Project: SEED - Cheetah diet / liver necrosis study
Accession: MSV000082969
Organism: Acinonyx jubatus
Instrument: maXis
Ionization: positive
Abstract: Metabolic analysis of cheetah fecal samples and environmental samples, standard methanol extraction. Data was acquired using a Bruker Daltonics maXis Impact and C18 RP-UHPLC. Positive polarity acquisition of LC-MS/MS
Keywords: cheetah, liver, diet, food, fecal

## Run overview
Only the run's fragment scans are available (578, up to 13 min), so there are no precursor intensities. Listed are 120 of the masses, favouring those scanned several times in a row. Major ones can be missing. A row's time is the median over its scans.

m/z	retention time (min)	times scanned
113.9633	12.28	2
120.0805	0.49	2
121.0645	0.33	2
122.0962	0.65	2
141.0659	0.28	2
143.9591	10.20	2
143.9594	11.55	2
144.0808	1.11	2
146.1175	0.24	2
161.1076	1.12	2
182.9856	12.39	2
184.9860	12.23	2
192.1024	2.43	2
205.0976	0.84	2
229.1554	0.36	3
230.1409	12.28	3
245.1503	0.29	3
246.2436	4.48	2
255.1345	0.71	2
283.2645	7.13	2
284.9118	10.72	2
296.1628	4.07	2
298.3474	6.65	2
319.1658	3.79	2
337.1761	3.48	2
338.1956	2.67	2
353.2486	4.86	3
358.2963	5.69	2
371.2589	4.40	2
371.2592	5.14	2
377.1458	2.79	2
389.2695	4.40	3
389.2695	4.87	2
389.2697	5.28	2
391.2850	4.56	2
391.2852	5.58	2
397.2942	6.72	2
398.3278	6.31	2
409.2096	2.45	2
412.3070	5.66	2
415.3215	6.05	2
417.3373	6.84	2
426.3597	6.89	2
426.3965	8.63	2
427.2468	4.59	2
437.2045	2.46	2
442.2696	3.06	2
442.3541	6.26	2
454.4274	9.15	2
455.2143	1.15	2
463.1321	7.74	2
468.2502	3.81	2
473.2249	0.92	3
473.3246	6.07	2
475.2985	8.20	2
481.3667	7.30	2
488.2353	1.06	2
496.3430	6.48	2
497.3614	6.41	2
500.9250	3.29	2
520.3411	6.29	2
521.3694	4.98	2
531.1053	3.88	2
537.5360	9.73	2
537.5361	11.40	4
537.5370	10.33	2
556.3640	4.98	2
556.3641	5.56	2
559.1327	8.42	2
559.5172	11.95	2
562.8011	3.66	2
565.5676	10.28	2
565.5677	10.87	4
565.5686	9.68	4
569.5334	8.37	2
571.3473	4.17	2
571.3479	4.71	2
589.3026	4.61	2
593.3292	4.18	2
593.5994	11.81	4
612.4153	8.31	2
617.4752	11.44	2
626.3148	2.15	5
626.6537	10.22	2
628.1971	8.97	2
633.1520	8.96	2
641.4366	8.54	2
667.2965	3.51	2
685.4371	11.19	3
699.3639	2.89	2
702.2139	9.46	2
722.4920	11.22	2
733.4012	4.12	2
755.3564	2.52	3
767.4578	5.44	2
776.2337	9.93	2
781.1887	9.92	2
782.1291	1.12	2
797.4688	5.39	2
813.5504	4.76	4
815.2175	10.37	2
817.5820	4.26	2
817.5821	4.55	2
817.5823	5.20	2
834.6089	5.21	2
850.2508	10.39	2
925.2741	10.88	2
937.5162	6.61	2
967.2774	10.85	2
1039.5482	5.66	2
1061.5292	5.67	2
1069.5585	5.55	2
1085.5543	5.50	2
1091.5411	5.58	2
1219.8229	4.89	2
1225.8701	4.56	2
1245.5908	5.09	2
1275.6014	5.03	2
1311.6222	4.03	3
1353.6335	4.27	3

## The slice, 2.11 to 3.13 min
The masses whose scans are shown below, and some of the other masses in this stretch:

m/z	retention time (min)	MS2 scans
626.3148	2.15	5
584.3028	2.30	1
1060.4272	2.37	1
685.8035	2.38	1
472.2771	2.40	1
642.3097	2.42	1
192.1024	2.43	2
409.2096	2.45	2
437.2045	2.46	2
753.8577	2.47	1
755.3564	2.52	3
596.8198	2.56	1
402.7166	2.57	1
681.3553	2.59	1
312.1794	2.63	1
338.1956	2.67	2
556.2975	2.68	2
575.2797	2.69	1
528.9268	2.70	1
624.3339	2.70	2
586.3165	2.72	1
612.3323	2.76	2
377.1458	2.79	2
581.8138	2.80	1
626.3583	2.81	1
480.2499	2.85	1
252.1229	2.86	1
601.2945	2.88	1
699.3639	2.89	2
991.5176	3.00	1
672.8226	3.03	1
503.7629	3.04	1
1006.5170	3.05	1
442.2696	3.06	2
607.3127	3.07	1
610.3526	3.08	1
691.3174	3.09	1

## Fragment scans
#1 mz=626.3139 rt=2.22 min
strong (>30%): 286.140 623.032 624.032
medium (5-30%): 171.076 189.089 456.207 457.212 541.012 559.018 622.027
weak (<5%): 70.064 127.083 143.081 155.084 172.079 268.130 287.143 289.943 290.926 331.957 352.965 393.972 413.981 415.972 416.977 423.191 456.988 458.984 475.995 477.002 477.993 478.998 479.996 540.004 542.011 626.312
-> Best ion formula, uncertain: C27H44N7O10+. Much of the strong signal is not assigned to this ion.

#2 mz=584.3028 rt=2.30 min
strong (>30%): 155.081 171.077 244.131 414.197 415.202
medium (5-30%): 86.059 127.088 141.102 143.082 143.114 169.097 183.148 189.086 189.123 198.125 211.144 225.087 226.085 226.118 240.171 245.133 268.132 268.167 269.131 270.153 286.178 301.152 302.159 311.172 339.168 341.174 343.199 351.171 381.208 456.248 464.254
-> Best ion formula, uncertain: C25H42N7O9+. Confidence 0.64.
Peak formulas, by exact mass:
141.102 C7H13N2O+
143.082 C6H11N2O2+
155.081 C7H11N2O2+
169.097 C8H13N2O2+
189.086 C7H13N2O4+
189.123 C8H17N2O3+
211.144 C11H19N2O2+
226.118 C10H16N3O3+
240.171 C12H22N3O2+
244.131 C11H14N7+
268.132 C17H18NO2+
286.178 C14H20N7+
302.159 C14H24NO6+
311.172 C14H23N4O4+
339.168 C17H25NO6+•
414.197 C17H28N5O7+

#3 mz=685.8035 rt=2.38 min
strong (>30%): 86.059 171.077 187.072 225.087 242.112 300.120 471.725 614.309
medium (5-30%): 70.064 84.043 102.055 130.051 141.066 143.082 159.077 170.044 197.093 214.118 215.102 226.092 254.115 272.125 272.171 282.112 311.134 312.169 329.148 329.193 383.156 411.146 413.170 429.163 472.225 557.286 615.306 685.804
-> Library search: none. No confident formula. Small ions: 143.082 C6H11N2O2+, 141.066 C6H9N2O2+, 102.055 C4H8NO2+.

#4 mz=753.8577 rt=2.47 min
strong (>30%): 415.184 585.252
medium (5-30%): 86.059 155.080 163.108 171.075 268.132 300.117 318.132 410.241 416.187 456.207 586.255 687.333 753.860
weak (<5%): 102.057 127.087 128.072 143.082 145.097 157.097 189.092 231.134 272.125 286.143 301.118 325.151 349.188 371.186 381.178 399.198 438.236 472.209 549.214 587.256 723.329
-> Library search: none. No confident formula. Small ions: 171.075 C7H11N2O3+, 163.108 C6H15N2O3+.

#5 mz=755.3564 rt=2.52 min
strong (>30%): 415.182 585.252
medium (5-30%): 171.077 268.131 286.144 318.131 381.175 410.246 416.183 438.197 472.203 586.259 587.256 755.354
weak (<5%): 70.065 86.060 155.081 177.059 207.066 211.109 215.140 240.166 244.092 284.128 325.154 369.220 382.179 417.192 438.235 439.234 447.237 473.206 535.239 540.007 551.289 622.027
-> Best ion formula, uncertain: C32H51N8O13+. Confidence 0.68.
Peak formulas, by exact mass:
86.060 C4H8NO+
155.081 C7H11N2O2+
268.131 C13H14N7+
286.144 C17H20NO3+
586.259 C26H40N3O12+
755.354 C32H51N8O13+ precursor

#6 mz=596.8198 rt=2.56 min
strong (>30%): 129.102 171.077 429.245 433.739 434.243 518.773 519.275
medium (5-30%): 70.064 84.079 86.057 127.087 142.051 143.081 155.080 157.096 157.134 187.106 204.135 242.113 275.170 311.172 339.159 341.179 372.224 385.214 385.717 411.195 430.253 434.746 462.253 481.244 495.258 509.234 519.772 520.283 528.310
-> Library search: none. No confident formula. Neutral losses: C6H6 to 518.773. Small ions: 157.134 C8H17N2O+, 143.081 C6H11N2O2+, 142.051 C6H8NO3+, 129.102 C6H13N2O+, 127.087 C6H11N2O+.

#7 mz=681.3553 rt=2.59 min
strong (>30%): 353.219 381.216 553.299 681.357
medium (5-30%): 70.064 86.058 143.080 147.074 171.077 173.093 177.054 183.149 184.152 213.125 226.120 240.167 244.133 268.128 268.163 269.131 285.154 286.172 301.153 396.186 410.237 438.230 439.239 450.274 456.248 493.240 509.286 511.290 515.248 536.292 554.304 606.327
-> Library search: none. No confident formula. Small ions: 70.064 C4H8N+.

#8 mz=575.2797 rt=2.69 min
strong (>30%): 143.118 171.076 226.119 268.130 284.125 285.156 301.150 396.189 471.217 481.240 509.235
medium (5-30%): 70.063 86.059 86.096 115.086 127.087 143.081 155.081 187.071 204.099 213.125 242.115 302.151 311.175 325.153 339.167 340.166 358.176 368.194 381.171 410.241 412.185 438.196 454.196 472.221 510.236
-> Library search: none. No confident formula. Small ions: 171.076 C7H11N2O3+, 143.118 C7H15N2O+, 143.081 C6H11N2O2+, 127.087 C6H11N2O+, 115.086 C5H11N2O+, 86.096 C5H12N+.

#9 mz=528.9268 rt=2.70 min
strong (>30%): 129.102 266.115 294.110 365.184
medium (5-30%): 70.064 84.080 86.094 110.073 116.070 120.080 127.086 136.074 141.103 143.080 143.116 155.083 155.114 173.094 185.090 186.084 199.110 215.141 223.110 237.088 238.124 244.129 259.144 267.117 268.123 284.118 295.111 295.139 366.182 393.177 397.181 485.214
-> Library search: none. No confident formula. Small ions: 141.103 C7H13N2O+, 120.080 C8H10N+, 116.070 C5H10NO2+, 84.080 C5H10N+.

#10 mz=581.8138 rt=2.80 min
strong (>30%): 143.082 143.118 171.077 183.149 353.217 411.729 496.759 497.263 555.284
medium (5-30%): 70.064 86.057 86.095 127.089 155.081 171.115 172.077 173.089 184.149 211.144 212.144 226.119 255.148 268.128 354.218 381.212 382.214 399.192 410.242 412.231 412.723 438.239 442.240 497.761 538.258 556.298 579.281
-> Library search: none. No confident formula. Small ions: 143.118 C7H15N2O+, 143.082 C6H11N2O2+.

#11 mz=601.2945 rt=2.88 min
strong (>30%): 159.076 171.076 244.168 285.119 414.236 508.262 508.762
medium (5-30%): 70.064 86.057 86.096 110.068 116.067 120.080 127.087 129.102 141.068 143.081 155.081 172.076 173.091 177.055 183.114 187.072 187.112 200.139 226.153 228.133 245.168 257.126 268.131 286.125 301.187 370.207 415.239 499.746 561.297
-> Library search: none. No confident formula. Small ions: 173.091 C7H13N2O3+, 171.076 C7H11N2O3+, 159.076 C6H11N2O3+, 143.081 C6H11N2O2+, 127.087 C6H11N2O+, 120.080 C8H10N+, 86.096 C5H12N+.

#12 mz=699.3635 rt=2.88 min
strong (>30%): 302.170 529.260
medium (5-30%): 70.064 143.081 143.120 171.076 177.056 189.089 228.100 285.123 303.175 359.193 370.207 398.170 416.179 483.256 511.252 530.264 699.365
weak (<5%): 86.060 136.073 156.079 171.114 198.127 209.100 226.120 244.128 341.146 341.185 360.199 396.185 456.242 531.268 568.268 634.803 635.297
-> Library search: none. No confident formula. Small ions: 171.076 C7H11N2O3+, 143.081 C6H11N2O2+.

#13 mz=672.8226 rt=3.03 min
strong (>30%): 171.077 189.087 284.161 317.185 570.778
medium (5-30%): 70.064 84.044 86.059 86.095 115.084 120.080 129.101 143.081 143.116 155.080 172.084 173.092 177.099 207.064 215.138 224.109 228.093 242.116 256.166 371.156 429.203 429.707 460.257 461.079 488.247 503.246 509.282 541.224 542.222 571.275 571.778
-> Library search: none. No confident formula. Small ions: 143.081 C6H11N2O2+, 86.059 C4H8NO+, 84.044 C4H6NO+.

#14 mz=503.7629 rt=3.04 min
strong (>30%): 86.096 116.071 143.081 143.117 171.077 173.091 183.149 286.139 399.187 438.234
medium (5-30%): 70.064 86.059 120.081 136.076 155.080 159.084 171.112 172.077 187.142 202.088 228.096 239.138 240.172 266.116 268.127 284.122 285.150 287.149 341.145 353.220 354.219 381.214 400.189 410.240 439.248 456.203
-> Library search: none. No confident formula. Small ions: 173.091 C7H13N2O3+, 171.077 C7H11N2O3+, 143.081 C6H11N2O2+, 120.081 C8H10N+, 116.071 C5H10NO2+, 86.096 C5H12N+. Commonly read as 120.081 (phenylalanine immonium), 86.096 (leucine or isoleucine immonium), though other structures fit.

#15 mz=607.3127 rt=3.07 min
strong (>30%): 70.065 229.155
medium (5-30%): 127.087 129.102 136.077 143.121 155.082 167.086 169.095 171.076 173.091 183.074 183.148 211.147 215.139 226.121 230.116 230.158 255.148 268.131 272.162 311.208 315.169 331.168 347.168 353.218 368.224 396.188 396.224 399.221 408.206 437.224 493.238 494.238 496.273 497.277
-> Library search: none. No confident formula. Small ions: 171.076 C7H11N2O3+, 155.082 C7H11N2O2+, 127.087 C6H11N2O+, 70.065 C4H8N+. Commonly read as 70.065 (proline immonium), though other structures fit.

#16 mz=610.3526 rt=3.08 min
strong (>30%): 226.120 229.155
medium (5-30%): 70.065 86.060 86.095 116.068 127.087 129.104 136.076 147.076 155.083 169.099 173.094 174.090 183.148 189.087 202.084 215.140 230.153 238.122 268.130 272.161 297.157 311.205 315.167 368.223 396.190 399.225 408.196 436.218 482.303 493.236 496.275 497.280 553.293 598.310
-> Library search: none. No confident formula. Small ions: 147.076 C5H11N2O3+, 136.076 C8H10NO+, 127.087 C6H11N2O+, 86.060 C4H8NO+, 70.065 C4H8N+. Commonly read as 70.065 (proline immonium), though other structures fit.

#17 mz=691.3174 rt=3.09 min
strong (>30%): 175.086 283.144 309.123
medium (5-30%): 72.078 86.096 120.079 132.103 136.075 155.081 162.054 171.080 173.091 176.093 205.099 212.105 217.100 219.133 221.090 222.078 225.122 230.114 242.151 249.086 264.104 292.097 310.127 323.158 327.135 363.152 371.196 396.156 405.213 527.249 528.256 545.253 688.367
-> Best ion formula, uncertain: C33H47N4O12+. A better scan would help confirm this. Confidence 0.66.
Peak formulas, by exact mass:
86.096 C5H12N+
132.103 C6H14NO2+
136.075 C8H10NO+
155.081 C7H11N2O2+
162.054 C9H8NO2+
171.080 C12H11O+
173.091 C7H13N2O3+
175.086 C10H11N2O+
222.078 C14H10N2O+•
225.122 C11H17N2O3+
230.114 C9H16N3O4+
242.151 C11H20N3O3+
249.086 C12H13N2O4+
283.144 C17H19N2O2+
292.097 C18H14NO3+
309.123 C18H17N2O3+
323.158 C16H23N2O5+
327.135 C18H19N2O4+
363.152 C13H23N4O8+
371.196 C21H27N2O4+
396.156 C21H22N3O5+

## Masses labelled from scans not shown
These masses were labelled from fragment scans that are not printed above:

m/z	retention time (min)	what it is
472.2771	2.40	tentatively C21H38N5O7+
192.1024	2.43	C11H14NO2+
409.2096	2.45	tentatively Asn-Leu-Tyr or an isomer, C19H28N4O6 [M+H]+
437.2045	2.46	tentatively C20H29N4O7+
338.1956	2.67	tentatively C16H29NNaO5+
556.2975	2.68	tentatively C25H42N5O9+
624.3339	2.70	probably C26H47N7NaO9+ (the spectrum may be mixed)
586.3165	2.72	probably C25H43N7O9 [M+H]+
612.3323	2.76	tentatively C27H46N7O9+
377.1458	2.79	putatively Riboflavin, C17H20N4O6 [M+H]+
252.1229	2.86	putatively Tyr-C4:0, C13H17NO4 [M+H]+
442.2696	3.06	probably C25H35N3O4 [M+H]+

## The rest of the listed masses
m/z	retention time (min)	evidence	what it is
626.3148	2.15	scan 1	tentatively C27H44N7O10+ (the spectrum may be mixed)
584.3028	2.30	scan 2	tentatively C25H42N7O9+
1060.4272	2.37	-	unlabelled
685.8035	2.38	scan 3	unlabelled
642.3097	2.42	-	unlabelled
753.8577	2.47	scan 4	unlabelled
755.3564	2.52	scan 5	tentatively C32H51N8O13+
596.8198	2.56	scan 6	unlabelled
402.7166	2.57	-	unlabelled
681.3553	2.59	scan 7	unlabelled
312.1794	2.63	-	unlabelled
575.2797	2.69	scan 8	unlabelled
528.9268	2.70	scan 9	unlabelled
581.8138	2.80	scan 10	unlabelled
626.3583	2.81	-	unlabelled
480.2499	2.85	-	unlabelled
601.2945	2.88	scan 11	unlabelled
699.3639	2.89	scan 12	unlabelled
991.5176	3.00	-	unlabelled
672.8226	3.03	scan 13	unlabelled
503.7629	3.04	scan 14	unlabelled
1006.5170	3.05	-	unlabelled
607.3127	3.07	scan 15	unlabelled
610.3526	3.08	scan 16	unlabelled
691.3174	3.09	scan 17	tentatively C33H47N4O12+